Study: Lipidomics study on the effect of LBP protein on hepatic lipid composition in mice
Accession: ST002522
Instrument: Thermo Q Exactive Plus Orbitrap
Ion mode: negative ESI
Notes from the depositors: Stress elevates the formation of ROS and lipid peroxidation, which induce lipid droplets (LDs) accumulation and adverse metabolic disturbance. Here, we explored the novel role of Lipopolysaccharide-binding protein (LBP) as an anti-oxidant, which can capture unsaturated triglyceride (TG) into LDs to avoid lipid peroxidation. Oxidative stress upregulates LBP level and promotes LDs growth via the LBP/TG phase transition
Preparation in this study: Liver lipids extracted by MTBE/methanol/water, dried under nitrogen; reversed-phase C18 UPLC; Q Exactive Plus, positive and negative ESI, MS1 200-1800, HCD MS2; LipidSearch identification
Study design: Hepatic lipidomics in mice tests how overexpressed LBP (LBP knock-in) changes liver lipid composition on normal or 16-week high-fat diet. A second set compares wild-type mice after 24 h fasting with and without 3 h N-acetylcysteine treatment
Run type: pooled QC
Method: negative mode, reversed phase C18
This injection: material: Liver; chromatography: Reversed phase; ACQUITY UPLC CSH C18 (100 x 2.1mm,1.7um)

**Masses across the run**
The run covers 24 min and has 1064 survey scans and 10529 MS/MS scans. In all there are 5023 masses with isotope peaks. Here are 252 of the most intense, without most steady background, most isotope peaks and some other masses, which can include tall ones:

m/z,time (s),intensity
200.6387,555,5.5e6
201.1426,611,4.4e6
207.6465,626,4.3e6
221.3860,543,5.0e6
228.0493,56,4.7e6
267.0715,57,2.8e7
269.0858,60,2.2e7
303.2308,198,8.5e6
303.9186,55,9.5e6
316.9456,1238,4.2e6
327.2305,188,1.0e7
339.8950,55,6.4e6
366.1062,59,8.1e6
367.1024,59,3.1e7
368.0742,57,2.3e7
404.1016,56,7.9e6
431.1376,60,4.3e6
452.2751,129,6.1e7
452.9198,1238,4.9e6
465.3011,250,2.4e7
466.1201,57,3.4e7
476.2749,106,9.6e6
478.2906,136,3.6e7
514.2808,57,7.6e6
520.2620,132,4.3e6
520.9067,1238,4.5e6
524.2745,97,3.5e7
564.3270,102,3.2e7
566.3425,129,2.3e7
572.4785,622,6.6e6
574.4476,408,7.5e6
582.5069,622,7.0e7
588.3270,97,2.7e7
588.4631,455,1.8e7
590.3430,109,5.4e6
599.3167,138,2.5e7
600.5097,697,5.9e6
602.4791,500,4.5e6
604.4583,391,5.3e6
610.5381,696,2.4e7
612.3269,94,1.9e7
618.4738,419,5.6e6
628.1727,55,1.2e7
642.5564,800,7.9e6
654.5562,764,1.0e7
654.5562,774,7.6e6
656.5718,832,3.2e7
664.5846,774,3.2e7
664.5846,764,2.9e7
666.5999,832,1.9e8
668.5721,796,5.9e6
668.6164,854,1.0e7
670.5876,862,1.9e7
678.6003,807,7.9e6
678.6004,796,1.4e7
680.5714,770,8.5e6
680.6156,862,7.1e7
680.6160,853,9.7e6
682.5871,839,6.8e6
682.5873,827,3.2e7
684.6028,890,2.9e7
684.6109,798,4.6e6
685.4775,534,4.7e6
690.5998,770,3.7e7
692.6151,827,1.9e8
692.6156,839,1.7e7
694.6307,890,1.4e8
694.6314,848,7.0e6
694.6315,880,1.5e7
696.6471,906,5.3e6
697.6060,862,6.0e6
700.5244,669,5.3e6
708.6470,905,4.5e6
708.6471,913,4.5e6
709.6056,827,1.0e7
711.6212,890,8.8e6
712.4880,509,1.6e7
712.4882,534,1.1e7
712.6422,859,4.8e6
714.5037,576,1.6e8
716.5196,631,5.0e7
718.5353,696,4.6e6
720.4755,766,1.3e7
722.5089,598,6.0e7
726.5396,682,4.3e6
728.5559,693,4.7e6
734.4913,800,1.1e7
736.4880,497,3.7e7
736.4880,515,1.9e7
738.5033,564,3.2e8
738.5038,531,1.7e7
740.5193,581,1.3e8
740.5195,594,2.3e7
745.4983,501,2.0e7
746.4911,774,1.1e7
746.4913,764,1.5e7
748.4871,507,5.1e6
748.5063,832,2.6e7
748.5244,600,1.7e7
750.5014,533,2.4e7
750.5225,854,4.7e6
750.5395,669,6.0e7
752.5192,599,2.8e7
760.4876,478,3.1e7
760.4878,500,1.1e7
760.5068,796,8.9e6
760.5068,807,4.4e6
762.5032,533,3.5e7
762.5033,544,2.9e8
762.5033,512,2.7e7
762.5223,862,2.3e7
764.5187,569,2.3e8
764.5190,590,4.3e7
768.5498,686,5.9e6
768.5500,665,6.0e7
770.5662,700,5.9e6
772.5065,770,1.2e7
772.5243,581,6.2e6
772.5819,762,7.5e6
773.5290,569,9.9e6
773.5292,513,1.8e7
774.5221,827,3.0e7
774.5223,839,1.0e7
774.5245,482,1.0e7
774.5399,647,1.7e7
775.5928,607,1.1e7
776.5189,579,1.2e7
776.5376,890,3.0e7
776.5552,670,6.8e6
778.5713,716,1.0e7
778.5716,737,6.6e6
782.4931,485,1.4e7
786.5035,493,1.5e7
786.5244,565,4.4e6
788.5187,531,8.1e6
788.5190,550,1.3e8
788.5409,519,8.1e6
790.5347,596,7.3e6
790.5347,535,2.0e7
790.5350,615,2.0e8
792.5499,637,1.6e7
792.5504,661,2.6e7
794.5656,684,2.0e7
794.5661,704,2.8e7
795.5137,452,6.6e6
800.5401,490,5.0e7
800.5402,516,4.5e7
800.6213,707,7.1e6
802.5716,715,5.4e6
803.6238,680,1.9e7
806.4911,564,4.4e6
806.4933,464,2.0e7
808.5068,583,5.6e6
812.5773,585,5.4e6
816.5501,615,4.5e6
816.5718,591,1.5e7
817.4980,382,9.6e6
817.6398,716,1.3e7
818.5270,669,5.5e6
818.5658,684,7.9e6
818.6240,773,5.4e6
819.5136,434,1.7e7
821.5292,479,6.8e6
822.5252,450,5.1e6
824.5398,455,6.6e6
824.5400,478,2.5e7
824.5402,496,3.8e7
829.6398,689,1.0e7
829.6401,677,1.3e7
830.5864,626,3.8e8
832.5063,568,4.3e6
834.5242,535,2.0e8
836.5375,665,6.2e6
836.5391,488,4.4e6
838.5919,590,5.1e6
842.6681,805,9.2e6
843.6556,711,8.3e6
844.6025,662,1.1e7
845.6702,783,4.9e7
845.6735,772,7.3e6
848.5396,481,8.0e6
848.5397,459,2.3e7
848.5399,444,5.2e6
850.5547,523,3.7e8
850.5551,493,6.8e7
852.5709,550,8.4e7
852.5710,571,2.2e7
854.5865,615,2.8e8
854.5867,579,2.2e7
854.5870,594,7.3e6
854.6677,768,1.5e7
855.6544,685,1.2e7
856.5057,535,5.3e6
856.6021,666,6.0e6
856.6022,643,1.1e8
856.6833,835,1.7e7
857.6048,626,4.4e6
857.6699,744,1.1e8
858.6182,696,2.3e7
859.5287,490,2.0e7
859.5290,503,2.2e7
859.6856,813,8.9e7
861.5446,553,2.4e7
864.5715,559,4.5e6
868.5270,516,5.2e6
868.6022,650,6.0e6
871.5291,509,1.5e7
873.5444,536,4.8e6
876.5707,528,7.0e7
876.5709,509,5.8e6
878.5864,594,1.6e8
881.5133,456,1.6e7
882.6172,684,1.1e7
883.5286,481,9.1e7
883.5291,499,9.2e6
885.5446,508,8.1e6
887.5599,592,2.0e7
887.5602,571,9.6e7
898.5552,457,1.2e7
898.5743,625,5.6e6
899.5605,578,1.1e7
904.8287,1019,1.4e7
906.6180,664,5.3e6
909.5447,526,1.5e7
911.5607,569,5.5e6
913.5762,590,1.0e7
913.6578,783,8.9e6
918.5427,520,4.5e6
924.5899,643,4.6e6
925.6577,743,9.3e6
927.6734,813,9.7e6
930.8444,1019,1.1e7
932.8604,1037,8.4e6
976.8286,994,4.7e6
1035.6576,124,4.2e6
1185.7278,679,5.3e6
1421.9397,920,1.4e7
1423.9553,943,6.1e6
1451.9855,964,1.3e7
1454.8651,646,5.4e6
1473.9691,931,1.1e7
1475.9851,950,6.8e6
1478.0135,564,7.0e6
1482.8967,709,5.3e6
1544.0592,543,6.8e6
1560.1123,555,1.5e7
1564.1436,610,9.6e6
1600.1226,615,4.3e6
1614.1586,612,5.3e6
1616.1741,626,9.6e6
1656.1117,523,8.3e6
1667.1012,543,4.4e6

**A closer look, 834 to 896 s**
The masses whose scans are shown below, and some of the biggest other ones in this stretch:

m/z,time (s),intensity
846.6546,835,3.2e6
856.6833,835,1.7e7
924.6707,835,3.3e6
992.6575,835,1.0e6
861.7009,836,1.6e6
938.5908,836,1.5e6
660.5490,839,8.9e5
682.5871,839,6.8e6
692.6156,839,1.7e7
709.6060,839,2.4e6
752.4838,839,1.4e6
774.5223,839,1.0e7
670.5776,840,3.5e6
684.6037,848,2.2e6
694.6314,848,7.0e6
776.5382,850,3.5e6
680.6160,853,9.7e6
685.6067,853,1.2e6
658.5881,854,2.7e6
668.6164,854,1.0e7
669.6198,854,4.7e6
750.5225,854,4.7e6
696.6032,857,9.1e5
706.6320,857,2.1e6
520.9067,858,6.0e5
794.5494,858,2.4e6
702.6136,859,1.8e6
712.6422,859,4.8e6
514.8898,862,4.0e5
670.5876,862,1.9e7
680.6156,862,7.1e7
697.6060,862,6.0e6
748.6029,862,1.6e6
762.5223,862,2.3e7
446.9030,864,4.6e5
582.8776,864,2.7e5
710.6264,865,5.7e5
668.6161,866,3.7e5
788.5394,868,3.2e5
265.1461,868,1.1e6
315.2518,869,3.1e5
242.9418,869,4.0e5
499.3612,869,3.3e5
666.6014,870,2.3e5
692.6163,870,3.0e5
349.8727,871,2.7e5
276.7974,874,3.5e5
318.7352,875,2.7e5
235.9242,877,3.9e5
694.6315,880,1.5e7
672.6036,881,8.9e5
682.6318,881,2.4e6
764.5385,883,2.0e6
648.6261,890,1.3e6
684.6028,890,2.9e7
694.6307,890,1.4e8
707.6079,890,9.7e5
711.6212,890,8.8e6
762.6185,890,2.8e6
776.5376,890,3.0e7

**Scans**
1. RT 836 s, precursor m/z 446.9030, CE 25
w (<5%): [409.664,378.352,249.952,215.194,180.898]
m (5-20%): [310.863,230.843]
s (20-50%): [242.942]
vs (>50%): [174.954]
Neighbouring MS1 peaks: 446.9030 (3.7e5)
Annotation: Reads as inorganic or metal-containing ion.

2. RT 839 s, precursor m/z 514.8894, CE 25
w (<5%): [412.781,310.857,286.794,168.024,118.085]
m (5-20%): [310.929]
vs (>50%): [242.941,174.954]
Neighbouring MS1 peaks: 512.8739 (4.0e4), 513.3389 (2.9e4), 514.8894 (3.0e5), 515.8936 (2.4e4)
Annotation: Reads as inorganic or metal-containing ion.

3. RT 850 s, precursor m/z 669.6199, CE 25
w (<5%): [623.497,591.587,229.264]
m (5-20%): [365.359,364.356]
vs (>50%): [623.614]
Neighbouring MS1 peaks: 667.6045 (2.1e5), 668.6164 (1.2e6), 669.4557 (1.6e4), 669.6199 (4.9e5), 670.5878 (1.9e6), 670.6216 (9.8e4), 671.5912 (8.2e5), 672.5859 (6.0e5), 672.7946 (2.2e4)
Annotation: Ion formula C41H82NO5-; adduct and structure open. What was isolated is the M+1 isotope of that ion.

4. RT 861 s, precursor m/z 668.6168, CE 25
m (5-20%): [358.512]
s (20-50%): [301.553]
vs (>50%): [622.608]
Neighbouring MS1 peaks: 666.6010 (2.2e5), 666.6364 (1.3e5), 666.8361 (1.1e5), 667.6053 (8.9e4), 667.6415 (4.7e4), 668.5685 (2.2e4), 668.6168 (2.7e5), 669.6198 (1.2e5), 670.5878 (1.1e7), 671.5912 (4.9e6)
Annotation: Ion formula C41H82NO5-; adduct and structure open. This scan alone may not settle the call.
Peak assignments: 622.608 C40H80NO3-

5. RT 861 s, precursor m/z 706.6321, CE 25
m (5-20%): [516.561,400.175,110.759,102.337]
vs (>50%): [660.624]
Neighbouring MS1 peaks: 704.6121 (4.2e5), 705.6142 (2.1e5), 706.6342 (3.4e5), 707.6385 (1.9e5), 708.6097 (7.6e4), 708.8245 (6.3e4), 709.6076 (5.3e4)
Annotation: Ion formula C44H84NO5-; adduct and structure open. Class: Sphingolipids.
Peak assignments: 660.624 C43H82NO3-

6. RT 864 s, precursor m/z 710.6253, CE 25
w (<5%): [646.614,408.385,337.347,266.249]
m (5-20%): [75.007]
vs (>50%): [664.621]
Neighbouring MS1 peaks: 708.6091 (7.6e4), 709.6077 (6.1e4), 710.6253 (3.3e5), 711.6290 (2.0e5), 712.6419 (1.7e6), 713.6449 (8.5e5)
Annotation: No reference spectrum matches. Ranked ion formulas (unconfirmed): C43H84NO6- 0.89.

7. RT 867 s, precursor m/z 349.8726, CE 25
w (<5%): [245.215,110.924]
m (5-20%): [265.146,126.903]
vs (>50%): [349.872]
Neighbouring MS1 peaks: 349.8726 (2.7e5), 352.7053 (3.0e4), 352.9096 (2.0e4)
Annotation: Reads as inorganic or metal-containing ion. This scan alone may not settle the call.

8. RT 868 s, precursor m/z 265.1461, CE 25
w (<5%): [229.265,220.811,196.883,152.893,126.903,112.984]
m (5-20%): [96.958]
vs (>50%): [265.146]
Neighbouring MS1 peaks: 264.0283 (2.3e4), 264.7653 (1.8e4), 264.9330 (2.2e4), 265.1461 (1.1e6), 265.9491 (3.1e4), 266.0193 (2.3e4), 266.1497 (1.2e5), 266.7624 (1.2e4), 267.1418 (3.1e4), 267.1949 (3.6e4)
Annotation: Reads as inorganic or metal-containing ion.

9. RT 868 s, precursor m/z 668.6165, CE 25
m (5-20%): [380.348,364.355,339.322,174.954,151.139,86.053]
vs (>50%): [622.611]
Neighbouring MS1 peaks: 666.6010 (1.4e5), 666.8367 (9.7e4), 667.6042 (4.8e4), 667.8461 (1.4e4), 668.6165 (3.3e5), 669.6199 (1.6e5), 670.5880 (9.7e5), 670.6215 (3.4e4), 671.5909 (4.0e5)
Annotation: Best ion formula, uncertain: C41H82NO5-. This scan alone may not settle the call.
Peak assignments: 622.611 C40H80NO3-

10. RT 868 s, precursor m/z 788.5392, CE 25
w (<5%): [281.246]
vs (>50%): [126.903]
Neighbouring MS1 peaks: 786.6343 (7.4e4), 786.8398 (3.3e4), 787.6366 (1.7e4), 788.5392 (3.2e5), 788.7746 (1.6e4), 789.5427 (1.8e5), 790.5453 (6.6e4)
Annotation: Best ion formula, uncertain: C42H79NO10P-. Some main peaks are unassigned, so the spectrum may be mixed.

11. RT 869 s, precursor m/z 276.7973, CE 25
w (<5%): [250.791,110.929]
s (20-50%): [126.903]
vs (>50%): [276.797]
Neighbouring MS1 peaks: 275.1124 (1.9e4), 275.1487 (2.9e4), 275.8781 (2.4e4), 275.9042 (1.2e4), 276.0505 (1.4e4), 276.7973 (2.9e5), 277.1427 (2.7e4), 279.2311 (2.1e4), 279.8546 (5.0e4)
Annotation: Reads as inorganic or metal-containing ion. This scan alone may not settle the call.

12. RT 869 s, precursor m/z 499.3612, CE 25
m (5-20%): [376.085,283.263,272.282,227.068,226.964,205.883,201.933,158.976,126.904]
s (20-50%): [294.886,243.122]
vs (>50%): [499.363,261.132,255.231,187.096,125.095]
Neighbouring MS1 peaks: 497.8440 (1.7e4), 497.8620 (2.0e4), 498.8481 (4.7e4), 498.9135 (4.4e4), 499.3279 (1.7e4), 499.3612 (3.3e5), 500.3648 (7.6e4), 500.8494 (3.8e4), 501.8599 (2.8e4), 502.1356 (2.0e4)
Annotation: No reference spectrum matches. Ranked ion formulas (unconfirmed): C22H52N4O6P- 0.26.

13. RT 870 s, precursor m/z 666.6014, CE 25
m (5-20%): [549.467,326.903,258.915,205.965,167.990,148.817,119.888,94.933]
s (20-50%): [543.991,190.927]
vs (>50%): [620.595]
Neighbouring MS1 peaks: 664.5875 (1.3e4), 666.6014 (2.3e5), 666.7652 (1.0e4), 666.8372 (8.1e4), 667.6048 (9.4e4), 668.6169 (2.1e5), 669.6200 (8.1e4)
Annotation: Best ion formula, uncertain: C41H80NO5-. Some main peaks are unassigned, so the spectrum may be mixed.

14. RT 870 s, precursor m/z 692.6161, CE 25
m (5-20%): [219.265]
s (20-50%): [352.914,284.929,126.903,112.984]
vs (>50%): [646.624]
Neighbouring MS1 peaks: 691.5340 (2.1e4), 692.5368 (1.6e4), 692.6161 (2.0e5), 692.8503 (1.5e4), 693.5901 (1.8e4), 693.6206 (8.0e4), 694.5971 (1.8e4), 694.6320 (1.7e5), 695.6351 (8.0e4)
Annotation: Ion formula C43H82NO5-; adduct and structure open. This scan alone may not settle the call. Some main peaks are unassigned, so the spectrum may be mixed.

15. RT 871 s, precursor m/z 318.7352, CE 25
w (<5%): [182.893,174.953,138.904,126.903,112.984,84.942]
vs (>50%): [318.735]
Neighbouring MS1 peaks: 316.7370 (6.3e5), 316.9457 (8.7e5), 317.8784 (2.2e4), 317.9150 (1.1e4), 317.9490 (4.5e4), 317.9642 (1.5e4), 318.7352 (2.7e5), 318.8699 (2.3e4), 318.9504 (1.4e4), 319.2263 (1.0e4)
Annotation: Reads as inorganic or metal-containing ion.

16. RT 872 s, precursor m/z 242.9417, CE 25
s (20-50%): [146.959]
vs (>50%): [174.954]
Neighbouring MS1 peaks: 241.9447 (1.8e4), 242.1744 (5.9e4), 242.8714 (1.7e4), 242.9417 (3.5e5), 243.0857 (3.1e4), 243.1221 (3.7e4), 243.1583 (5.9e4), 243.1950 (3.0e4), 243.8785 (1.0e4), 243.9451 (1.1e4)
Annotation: Reads as inorganic or metal-containing ion. This scan alone may not settle the call.

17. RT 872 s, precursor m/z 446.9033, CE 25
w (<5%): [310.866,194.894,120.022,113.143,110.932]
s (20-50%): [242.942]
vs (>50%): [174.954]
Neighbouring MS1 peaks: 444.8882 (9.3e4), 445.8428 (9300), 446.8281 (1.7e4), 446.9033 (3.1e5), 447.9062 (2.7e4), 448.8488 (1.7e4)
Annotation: Reads as inorganic or metal-containing ion.

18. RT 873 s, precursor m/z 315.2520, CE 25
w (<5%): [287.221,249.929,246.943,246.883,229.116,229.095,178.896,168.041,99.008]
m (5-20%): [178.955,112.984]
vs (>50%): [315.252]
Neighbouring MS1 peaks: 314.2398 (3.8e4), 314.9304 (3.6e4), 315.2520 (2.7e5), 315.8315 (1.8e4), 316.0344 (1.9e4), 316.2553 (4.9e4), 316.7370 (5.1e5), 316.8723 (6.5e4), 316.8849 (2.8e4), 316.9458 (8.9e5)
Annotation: Best ion formula, uncertain: C18H35O4-. Another ion of the same compound would help confirm this.

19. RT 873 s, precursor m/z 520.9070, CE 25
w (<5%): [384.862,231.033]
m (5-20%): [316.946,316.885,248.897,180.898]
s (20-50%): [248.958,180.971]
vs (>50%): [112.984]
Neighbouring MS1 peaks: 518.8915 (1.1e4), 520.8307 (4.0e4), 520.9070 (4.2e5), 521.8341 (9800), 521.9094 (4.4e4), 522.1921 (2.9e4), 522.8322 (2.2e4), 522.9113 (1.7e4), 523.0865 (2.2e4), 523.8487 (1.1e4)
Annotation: Reads as inorganic or metal-containing ion.

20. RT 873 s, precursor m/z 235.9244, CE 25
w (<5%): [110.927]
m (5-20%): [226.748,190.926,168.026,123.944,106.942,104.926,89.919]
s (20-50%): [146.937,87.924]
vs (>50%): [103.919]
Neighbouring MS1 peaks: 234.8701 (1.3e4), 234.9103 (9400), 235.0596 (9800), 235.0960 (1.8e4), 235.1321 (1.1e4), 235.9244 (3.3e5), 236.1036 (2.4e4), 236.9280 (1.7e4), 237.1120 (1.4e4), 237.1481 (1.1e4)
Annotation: Reads as inorganic or metal-containing ion.

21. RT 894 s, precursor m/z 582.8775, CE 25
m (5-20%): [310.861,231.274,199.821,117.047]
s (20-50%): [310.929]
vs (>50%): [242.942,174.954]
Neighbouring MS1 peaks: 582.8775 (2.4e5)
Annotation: Reads as inorganic or metal-containing ion.

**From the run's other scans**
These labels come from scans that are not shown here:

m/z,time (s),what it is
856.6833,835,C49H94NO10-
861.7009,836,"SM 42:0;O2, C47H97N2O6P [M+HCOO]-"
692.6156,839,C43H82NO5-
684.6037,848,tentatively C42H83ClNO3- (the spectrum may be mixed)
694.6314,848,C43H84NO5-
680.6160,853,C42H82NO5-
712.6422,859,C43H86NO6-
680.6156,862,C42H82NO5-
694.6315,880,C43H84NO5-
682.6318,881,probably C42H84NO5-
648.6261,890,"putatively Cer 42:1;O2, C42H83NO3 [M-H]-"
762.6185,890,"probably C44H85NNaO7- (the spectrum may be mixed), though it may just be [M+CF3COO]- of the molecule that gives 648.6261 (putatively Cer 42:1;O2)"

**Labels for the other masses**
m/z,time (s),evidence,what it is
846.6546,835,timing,probably [M+Cl]- of the molecule that gives 856.6833 (C48H93NO8)
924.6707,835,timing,probably [M+HCOO+HCOONa]- of the molecule that gives 856.6833 (C48H93NO8)
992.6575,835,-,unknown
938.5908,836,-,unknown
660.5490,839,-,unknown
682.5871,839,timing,probably [M+Cl]- of the molecule that gives 692.6156 (C42H81NO3)
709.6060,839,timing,probably [M+NO3]- of the molecule that gives 692.6156 (C42H81NO3)
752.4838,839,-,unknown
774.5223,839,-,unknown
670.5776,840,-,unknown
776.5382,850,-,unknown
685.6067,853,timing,probably [M+NO3]- of the molecule that gives 668.6164 (C40H81NO3)
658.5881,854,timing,probably [M+Cl]- of the molecule that gives 668.6164 (C40H81NO3)
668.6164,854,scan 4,"probably C41H82NO5-, which with 658.5881 and 685.6067 fits [M+HCOO]- of C40H81NO3"
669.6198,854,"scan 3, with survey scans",probably an isotope peak of 668.6164
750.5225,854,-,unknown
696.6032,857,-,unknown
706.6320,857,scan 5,C44H84NO5-
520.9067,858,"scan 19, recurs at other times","probably an inorganic or metal-containing ion (perhaps background, or a peak's tail)"
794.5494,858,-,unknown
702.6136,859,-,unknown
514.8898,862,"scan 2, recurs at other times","probably an inorganic or metal-containing ion (perhaps background, or a peak's tail)"
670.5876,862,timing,probably [M+Cl]- of the molecule that gives 680.6156 (C41H81NO3)
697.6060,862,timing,probably [M+NO3]- of the molecule that gives 680.6156 (C41H81NO3)
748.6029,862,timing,probably [M+HCOO+HCOONa]- of the molecule that gives 680.6156 (C41H81NO3)
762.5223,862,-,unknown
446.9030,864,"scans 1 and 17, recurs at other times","probably an inorganic or metal-containing ion (perhaps background, or a peak's tail)"
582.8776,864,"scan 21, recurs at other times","probably an inorganic or metal-containing ion (perhaps background, or a peak's tail)"
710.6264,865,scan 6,unknown
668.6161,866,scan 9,tentatively C41H82NO5-
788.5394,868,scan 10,tentatively C42H79NO10P- (the spectrum may be mixed)
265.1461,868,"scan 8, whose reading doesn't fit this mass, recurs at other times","unknown (perhaps background, or a peak's tail)"
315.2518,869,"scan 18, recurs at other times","tentatively C18H35O4- (perhaps background, or a peak's tail)"
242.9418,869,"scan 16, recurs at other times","probably an inorganic or metal-containing ion (perhaps background, or a peak's tail)"
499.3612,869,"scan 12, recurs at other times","unknown (perhaps background, or a peak's tail)"
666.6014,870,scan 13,tentatively C41H80NO5- (the spectrum may be mixed)
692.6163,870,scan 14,probably C43H82NO5- (the spectrum may be mixed)
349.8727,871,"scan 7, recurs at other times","probably an inorganic or metal-containing ion (perhaps background, or a peak's tail)"
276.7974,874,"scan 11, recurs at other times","probably an inorganic or metal-containing ion (perhaps background, or a peak's tail)"
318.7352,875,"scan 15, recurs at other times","probably an inorganic or metal-containing ion (perhaps background, or a peak's tail)"
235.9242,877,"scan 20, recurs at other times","probably an inorganic or metal-containing ion (perhaps background, or a peak's tail)"
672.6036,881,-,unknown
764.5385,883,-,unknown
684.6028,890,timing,probably [M+Cl]- of the molecule that gives 648.6261 (putatively Cer 42:1;O2)
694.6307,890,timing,probably [M+HCOO]- of the molecule that gives 648.6261 (putatively Cer 42:1;O2)
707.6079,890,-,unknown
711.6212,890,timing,probably [M+NO3]- of the molecule that gives 648.6261 (putatively Cer 42:1;O2)
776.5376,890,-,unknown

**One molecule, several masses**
- At 835 s, 3 masses probably come from one molecule, C48H93NO8: 856.6833 [M+HCOO]-, 846.6546 [M+Cl]- and 924.6707 [M+HCOO+HCOONa]-.
- At 839 s, 3 masses probably come from one molecule, C42H81NO3: 692.6156 [M+HCOO]-, 682.5871 [M+Cl]- and 709.6060 [M+NO3]-.
- At 854 s, 3 masses probably come from one molecule, C40H81NO3: 668.6164 [M+HCOO]-, 658.5881 [M+Cl]- and 685.6067 [M+NO3]-.
- At 862 s, 4 masses probably come from one molecule, C41H81NO3: 680.6156 [M+HCOO]-, 670.5876 [M+Cl]-, 697.6060 [M+NO3]- and 748.6029 [M+HCOO+HCOONa]-.
- At 890 s, 4 masses probably come from one molecule, putatively Cer 42:1;O2 (C42H83NO3): 648.6261 [M-H]-, 694.6307 [M+HCOO]-, 684.6028 [M+Cl]- and 711.6212 [M+NO3]-.